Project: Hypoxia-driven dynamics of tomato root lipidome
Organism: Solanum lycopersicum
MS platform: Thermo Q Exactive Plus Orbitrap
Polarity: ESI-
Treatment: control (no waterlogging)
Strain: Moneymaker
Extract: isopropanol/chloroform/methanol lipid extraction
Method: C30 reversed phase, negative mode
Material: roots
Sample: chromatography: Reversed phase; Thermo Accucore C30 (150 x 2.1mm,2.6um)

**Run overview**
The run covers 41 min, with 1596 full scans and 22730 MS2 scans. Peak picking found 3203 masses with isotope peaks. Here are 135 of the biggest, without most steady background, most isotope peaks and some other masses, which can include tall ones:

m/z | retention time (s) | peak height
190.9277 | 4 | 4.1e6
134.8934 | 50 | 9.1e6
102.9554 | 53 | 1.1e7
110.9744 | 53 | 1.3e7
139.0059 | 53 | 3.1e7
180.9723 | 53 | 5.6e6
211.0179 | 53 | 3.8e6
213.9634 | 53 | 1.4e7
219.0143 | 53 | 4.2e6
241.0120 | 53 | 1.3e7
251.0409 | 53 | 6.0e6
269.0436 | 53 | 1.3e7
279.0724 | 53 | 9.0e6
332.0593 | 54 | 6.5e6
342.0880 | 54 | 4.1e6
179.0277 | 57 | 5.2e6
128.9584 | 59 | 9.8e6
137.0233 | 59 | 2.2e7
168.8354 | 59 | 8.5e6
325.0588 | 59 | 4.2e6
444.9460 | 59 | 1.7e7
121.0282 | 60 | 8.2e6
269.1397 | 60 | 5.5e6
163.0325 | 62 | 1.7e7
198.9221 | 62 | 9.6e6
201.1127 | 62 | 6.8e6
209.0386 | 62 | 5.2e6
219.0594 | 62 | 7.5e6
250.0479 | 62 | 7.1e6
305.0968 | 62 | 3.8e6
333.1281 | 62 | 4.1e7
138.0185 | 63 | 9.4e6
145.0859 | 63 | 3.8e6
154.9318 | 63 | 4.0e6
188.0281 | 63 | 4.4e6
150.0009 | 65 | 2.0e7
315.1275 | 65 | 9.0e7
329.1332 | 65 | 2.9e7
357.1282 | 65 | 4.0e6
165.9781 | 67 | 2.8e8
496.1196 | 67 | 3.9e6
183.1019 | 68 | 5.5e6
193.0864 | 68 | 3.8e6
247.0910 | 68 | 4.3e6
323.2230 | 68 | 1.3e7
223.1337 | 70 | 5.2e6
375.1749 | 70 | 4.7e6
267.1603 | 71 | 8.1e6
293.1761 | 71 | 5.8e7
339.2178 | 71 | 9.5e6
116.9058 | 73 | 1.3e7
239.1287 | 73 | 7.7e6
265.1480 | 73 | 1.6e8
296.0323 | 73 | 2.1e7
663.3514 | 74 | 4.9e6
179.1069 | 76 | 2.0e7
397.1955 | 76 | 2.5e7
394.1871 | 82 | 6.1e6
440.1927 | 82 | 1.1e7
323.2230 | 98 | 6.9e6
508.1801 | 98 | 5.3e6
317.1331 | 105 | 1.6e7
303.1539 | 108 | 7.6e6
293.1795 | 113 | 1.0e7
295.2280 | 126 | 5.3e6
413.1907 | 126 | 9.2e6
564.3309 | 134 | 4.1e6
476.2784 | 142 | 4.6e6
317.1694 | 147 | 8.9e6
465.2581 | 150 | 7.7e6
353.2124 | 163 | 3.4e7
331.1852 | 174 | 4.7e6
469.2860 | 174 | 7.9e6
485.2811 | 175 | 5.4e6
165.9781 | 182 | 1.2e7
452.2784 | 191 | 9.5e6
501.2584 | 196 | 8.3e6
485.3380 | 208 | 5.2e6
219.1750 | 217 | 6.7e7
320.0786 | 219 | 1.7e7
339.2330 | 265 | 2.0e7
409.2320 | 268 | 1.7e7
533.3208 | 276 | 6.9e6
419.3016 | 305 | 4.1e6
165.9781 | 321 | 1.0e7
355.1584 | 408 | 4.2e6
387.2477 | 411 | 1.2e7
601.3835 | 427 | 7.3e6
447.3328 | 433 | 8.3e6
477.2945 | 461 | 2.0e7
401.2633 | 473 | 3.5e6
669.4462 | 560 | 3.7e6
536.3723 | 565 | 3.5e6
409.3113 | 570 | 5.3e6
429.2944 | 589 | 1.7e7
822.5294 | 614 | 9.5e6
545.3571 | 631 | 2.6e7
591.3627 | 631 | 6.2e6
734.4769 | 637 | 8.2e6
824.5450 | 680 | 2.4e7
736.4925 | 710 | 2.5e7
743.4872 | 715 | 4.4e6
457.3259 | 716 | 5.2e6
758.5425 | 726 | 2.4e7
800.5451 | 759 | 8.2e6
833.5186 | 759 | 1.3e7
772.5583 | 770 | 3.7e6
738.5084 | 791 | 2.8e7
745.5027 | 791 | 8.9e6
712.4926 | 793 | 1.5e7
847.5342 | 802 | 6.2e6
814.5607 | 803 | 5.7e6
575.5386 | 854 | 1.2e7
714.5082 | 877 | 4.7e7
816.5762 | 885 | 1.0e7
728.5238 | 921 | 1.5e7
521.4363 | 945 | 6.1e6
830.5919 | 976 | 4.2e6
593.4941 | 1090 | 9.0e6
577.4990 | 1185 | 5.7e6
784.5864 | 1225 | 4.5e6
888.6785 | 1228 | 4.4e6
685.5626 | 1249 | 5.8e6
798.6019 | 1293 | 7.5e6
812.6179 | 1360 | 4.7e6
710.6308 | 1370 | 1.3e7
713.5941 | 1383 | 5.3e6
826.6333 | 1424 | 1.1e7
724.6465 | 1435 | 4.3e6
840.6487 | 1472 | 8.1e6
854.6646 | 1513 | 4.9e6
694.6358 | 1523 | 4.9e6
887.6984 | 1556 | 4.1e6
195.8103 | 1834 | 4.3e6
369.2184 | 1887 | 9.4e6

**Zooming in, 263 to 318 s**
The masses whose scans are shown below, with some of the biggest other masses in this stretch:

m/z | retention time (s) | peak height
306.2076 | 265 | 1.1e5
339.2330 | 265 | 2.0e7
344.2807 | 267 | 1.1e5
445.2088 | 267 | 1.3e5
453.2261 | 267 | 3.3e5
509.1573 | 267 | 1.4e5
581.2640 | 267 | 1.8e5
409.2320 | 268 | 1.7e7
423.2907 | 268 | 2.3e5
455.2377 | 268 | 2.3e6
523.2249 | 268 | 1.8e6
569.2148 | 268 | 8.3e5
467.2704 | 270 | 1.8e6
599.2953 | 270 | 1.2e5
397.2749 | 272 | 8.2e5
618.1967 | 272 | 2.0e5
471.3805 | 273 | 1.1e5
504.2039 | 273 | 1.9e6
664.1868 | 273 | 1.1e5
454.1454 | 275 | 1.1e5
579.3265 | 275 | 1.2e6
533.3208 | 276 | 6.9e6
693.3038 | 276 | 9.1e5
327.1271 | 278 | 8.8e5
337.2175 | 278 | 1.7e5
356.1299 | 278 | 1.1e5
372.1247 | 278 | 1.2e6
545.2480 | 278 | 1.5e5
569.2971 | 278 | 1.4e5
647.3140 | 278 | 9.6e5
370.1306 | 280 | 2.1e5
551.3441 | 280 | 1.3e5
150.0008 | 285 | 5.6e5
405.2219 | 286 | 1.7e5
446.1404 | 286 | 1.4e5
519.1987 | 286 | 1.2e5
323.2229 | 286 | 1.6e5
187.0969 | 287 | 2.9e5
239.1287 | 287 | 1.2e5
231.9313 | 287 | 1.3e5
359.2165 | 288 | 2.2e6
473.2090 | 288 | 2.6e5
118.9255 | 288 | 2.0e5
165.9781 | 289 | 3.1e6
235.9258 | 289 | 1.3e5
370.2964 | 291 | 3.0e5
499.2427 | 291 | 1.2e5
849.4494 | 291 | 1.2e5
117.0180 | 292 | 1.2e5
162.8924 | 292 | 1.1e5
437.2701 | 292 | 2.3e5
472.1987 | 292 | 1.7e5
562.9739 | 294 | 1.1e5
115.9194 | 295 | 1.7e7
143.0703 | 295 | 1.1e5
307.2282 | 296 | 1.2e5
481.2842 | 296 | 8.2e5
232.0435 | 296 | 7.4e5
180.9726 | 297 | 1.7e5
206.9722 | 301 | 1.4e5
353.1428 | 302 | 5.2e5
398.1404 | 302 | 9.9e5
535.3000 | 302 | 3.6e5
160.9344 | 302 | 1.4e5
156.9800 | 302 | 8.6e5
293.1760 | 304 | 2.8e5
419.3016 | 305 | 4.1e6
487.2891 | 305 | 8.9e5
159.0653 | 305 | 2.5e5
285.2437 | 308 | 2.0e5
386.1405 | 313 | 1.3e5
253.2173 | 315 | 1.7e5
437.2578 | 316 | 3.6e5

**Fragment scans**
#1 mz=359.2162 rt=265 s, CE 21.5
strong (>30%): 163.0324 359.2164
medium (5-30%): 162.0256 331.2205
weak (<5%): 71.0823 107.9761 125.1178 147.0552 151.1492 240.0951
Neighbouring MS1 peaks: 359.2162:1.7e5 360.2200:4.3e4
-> Precursor loses CO to 331.2205. No formula scored well. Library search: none.

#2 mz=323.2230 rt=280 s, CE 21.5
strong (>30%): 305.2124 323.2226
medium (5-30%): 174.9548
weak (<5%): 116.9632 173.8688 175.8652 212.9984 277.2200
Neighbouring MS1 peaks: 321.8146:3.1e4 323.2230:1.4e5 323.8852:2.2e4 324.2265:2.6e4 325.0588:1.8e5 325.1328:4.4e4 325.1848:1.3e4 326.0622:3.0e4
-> Ion formula C19H31O4-; adduct and structure open. Estimated probability 0.99.
Assigned peaks:
- m/z 305.2124 C19H29O3- (loss of H2O)
- m/z 323.2226 C19H31O4- precursor

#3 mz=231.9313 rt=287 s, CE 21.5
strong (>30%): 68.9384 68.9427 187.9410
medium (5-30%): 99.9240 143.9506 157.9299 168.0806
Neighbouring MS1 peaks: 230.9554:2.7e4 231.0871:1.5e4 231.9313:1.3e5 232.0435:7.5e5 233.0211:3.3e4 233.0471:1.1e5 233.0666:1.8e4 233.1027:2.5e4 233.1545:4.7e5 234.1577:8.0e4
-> Likely inorganic or metal-containing ion. Estimated probability 0.65. The spectrum may be mixed.

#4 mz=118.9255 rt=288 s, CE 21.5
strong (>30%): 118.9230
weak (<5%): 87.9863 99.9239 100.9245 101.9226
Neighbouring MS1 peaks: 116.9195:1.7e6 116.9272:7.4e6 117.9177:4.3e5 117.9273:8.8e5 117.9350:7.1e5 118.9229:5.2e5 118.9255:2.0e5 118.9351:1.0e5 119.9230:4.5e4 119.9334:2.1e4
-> Likely inorganic or metal-containing ion. Estimated probability 0.80.

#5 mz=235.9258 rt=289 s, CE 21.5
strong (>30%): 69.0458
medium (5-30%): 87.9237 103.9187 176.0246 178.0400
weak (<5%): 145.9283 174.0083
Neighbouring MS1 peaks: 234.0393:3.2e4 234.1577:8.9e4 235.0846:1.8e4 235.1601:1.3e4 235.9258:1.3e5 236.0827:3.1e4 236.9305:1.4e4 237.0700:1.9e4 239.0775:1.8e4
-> Likely inorganic or metal-containing ion. A better scan would help confirm this. Estimated probability 0.78.

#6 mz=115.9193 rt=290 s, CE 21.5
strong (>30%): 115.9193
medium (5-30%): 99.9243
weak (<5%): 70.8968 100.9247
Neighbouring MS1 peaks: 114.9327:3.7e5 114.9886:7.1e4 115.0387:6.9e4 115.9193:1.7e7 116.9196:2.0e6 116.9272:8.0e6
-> Likely inorganic or metal-containing ion. A better scan would help confirm this. Estimated probability 0.78.

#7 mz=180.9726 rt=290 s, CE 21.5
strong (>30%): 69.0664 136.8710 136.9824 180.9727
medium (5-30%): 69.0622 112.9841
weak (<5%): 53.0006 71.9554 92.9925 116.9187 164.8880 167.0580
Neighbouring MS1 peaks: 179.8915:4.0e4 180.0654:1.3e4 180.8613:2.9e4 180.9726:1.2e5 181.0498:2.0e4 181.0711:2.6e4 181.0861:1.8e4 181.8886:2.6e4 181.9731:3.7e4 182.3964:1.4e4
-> Likely inorganic or metal-containing ion. Estimated probability 0.80.

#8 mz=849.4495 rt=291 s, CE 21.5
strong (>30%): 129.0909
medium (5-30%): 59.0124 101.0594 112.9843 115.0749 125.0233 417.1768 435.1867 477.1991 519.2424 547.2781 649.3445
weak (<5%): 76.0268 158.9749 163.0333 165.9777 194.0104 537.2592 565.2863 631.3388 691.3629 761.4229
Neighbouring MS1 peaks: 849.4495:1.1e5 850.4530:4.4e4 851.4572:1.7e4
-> Ion formula probably C41H69O18-.

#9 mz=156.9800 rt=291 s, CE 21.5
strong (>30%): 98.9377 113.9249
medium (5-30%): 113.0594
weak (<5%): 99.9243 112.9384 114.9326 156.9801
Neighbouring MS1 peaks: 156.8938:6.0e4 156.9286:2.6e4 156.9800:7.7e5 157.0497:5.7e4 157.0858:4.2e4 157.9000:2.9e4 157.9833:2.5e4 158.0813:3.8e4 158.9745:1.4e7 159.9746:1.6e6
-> Likely inorganic or metal-containing ion. Estimated probability 0.80.

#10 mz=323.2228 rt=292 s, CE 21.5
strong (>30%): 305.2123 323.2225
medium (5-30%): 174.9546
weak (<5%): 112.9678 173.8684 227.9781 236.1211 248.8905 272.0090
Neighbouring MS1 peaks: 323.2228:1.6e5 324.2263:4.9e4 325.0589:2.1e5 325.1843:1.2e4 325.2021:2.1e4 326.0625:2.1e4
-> Ion formula C19H31O4-; adduct and structure open. Estimated probability 0.99.
Assigned peaks:
- m/z 305.2123 C19H29O3- (loss of H2O)
- m/z 323.2225 C19H31O4- precursor

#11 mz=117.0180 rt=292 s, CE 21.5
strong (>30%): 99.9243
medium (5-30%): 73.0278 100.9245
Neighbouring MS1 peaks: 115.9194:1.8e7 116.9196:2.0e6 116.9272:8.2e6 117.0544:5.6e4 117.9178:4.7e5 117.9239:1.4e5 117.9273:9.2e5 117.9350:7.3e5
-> Likely inorganic or metal-containing ion. Estimated probability 0.80. The spectrum may be mixed.

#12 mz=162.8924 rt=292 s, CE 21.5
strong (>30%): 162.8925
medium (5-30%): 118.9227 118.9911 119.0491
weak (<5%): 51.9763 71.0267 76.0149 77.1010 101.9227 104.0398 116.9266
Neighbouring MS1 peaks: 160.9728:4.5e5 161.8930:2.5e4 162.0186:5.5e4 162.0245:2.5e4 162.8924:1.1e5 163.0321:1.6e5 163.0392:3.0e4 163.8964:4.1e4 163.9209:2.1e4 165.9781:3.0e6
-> Likely inorganic or metal-containing ion. A better scan would help confirm this. Estimated probability 0.78. The spectrum may be mixed.

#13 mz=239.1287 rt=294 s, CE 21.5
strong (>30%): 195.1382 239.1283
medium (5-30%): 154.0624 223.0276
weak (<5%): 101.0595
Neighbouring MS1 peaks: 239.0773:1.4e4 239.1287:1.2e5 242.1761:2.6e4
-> Ion C13H19O4-, likely [M-H]- of C13H20O4; structure open. Estimated probability 0.96.
Assigned peaks:
- m/z 195.1382 C12H19O2- (loss of CO2)
- m/z 239.1283 C13H19O4- precursor
Structure candidates for C13H20O4 [M-H]-, most likely first:
- CC(C)CC(=O)C1=C(O)C(CC(C)C)OC1=O (0.07)
- CC(C)(C)C(=O)C1(O)OC(=O)C=C1C(C)(C)C (in silico) (0.07)
- none of these (0.86)

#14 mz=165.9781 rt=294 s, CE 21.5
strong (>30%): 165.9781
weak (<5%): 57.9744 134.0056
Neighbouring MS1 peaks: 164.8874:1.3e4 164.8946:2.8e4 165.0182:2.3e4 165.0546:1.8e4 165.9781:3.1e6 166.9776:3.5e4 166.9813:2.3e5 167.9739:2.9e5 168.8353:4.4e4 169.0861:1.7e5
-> Likely inorganic or metal-containing ion. A better scan would help confirm this. Estimated probability 0.78.

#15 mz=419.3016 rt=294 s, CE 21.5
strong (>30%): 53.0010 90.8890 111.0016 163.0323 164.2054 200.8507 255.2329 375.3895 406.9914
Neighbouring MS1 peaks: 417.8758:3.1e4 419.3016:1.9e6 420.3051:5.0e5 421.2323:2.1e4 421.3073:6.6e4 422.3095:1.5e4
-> Ion formula probably C22H43O7-. A better scan would help confirm this. Much of the strong signal is not assigned to this ion.

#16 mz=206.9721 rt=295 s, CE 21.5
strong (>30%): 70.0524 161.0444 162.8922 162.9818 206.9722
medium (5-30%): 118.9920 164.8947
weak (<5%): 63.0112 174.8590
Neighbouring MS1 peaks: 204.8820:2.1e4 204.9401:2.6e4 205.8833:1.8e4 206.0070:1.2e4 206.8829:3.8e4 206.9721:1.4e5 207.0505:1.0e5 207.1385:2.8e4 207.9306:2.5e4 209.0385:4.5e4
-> Likely inorganic or metal-containing ion. Estimated probability 0.80. The spectrum may be mixed.

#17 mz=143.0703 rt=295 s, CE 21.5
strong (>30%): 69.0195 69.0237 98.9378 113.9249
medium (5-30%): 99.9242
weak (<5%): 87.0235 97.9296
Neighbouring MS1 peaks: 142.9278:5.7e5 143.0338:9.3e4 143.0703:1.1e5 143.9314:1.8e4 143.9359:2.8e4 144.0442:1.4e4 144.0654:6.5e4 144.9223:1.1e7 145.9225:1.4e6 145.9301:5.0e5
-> Likely inorganic or metal-containing ion. A better scan would help confirm this. Estimated probability 0.78. The spectrum may be mixed.

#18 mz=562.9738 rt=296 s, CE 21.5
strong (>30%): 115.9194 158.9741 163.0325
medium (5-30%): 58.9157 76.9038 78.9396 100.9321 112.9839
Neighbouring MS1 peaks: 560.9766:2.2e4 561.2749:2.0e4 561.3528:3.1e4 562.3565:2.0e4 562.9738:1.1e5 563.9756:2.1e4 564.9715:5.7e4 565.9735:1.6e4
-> Likely inorganic or metal-containing ion. Estimated probability 0.80.

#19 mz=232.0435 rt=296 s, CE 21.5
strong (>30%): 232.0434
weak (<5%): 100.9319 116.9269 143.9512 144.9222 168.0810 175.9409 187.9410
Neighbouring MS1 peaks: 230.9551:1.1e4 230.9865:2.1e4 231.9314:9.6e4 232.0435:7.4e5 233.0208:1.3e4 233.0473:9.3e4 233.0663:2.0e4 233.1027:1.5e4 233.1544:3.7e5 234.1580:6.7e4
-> Likely inorganic or metal-containing ion. Estimated probability 0.80.

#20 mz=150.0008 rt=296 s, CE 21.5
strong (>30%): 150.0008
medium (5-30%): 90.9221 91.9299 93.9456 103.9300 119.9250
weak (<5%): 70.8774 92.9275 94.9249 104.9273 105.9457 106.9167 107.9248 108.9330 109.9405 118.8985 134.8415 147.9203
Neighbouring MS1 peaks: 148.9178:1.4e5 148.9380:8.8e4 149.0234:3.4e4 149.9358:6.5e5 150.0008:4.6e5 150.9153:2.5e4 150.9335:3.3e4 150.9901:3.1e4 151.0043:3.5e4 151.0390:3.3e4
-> Likely inorganic or metal-containing ion. Estimated probability 0.80. The spectrum may be mixed.

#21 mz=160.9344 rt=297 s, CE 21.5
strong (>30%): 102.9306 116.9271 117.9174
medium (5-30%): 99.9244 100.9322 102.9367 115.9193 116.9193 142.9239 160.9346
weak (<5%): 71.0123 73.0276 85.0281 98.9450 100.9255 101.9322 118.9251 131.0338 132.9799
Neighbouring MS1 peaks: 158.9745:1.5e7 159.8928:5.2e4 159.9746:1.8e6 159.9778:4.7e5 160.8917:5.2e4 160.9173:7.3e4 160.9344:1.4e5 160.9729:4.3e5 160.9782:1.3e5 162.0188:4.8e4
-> Likely inorganic or metal-containing ion. Estimated probability 0.80. The spectrum may be mixed.

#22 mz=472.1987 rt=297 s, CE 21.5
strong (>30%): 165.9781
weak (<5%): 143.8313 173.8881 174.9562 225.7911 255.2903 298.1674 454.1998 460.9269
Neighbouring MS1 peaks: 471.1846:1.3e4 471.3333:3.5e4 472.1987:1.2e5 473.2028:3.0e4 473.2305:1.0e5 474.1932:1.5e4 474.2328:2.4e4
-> Formula candidates: C25H30NO8-, score 0.42. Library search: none.

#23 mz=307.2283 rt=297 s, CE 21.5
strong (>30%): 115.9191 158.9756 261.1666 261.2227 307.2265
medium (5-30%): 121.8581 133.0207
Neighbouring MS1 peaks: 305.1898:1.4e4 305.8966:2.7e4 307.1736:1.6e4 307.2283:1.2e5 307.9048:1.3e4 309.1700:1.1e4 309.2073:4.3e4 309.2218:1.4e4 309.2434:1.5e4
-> Ion formula probably C19H31O3-. Much of the strong signal is not assigned to this ion.

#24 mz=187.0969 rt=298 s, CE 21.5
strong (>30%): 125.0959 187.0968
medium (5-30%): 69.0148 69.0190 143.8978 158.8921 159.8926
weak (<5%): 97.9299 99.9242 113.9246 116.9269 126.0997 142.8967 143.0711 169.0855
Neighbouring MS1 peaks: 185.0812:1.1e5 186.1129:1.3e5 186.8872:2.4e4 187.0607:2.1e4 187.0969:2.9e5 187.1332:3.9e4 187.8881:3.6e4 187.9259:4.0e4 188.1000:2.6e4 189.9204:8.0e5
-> Likely inorganic or metal-containing ion. A better scan would help confirm this. Estimated probability 0.78.

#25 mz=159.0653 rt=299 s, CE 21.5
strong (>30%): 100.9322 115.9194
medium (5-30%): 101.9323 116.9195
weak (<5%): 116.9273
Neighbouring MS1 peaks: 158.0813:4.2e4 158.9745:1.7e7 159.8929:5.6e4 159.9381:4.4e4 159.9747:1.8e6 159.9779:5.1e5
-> Likely inorganic or metal-containing ion. Estimated probability 0.80. The spectrum may be mixed.

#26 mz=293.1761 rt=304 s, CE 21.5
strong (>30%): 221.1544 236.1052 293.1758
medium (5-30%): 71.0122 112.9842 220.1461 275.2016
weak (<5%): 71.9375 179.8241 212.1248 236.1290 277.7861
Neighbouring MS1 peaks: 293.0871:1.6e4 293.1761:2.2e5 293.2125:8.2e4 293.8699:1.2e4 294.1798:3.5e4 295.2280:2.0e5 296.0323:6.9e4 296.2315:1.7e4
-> Ion C17H25O4-, likely [M-H]- of C17H26O4; structure open. Estimated probability 0.98.
Assigned peaks:
- m/z 221.1544 C14H21O2- (loss of C3H4O2)
- m/z 236.1052 C13H16O4-•
- m/z 293.1758 C17H25O4- precursor
Structure candidates for C17H26O4 [M-H]-, most likely first:
- CC(C)(C)C1=CC(O)(CCC(=O)O)C=C(C(C)(C)C)C1=O (0.37)
- CCOC(=O)C1=CC(O)(C(C)(C)C)C(=O)C(C(C)(C)C)=C1 (0.04)
- (3,5-ditert-butyl-4-hydroxyphenyl) 3-hydroxypropanoate, CC(C)(C)c1cc(OC(=O)CCO)cc(C(C)(C)C)c1O (0.04)
- none of these (0.55)

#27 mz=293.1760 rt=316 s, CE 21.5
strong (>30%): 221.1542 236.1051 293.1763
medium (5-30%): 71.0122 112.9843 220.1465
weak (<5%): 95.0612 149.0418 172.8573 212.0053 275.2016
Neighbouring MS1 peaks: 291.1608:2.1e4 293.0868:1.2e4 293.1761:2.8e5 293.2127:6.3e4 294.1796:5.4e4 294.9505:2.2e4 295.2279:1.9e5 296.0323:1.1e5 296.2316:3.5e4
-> Ion C17H25O4-, likely [M-H]- of C17H26O4; structure open. Estimated probability 0.98.
Assigned peaks:
- m/z 220.1465 C14H20O2-•
- m/z 221.1542 C14H21O2- (loss of C3H4O2)
- m/z 236.1051 C13H16O4-•
- m/z 293.1763 C17H25O4- precursor
Structure candidates for C17H26O4 [M-H]-, most likely first:
- CC(C)(C)C1=CC(O)(CCC(=O)O)C=C(C(C)(C)C)C1=O (0.37)
- CCOC(=O)C1=CC(O)(C(C)(C)C)C(=O)C(C(C)(C)C)=C1 (0.04)
- (3,5-ditert-butyl-4-hydroxyphenyl) 3-hydroxypropanoate, CC(C)(C)c1cc(OC(=O)CCO)cc(C(C)(C)C)c1O (0.04)
- none of these (0.55)

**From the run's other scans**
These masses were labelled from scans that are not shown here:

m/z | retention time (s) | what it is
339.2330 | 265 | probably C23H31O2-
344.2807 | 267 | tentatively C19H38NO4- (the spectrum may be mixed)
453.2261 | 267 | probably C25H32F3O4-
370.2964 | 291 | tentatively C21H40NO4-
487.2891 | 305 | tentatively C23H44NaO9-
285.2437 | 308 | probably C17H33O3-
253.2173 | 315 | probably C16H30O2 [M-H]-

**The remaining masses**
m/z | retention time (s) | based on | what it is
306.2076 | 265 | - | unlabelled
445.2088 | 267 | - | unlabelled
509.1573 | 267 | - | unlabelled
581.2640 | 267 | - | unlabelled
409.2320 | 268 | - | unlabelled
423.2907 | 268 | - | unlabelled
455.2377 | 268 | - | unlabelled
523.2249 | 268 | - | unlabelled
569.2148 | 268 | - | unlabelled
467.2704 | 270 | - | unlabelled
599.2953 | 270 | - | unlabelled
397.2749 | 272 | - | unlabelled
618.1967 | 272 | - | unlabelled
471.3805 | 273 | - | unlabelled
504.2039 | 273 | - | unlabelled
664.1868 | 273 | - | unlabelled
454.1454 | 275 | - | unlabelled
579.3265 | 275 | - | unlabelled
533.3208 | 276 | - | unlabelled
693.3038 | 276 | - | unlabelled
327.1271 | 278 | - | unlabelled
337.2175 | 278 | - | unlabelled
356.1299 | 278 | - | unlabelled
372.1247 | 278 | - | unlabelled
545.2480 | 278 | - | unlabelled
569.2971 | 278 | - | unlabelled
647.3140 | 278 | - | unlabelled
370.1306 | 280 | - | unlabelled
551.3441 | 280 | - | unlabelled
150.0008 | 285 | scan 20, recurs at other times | probably an inorganic or metal-containing ion (perhaps background, or a peak's tail)
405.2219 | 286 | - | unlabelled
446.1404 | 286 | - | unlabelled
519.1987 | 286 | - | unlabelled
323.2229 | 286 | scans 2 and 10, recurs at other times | C19H31O4- (perhaps background, or a peak's tail)
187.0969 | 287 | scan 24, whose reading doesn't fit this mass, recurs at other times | unlabelled (perhaps background, or a peak's tail)
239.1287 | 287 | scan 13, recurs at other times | probably C13H20O4 [M-H]- (perhaps background, or a peak's tail)
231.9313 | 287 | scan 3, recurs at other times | probably an inorganic or metal-containing ion (perhaps background, or a peak's tail)
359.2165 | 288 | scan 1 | unlabelled
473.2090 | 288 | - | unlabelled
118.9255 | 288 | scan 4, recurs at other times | probably an inorganic or metal-containing ion (perhaps background, or a peak's tail)
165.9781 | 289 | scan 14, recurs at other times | probably an inorganic or metal-containing ion (perhaps background, or a peak's tail)
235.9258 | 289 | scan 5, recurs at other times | probably an inorganic or metal-containing ion (perhaps background, or a peak's tail)
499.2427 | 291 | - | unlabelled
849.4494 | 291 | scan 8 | tentatively C41H69O18-
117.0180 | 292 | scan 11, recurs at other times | probably an inorganic or metal-containing ion (perhaps background, or a peak's tail)
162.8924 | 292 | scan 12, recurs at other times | probably an inorganic or metal-containing ion (perhaps background, or a peak's tail)
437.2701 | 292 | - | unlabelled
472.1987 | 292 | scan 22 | unlabelled
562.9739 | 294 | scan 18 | probably an inorganic or metal-containing ion
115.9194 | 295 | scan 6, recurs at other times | probably an inorganic or metal-containing ion (perhaps background, or a peak's tail)
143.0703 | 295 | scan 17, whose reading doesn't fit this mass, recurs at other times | unlabelled (perhaps background, or a peak's tail)
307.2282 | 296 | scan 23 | tentatively C19H31O3- (the spectrum may be mixed)
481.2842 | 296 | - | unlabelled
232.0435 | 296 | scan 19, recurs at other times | probably an inorganic or metal-containing ion (perhaps background, or a peak's tail)
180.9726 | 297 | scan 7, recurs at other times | probably an inorganic or metal-containing ion (perhaps background, or a peak's tail)
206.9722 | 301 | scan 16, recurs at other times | probably an inorganic or metal-containing ion (perhaps background, or a peak's tail)
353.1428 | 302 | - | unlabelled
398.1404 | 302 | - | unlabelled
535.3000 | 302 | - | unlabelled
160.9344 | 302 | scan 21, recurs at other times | probably an inorganic or metal-containing ion (perhaps background, or a peak's tail)
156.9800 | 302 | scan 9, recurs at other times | probably an inorganic or metal-containing ion (perhaps background, or a peak's tail)
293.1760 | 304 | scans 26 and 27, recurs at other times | probably C17H26O4 [M-H]- (perhaps background, or a peak's tail)
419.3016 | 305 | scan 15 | tentatively C22H43O7- (the spectrum may be mixed)
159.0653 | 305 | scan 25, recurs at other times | probably an inorganic or metal-containing ion (perhaps background, or a peak's tail)
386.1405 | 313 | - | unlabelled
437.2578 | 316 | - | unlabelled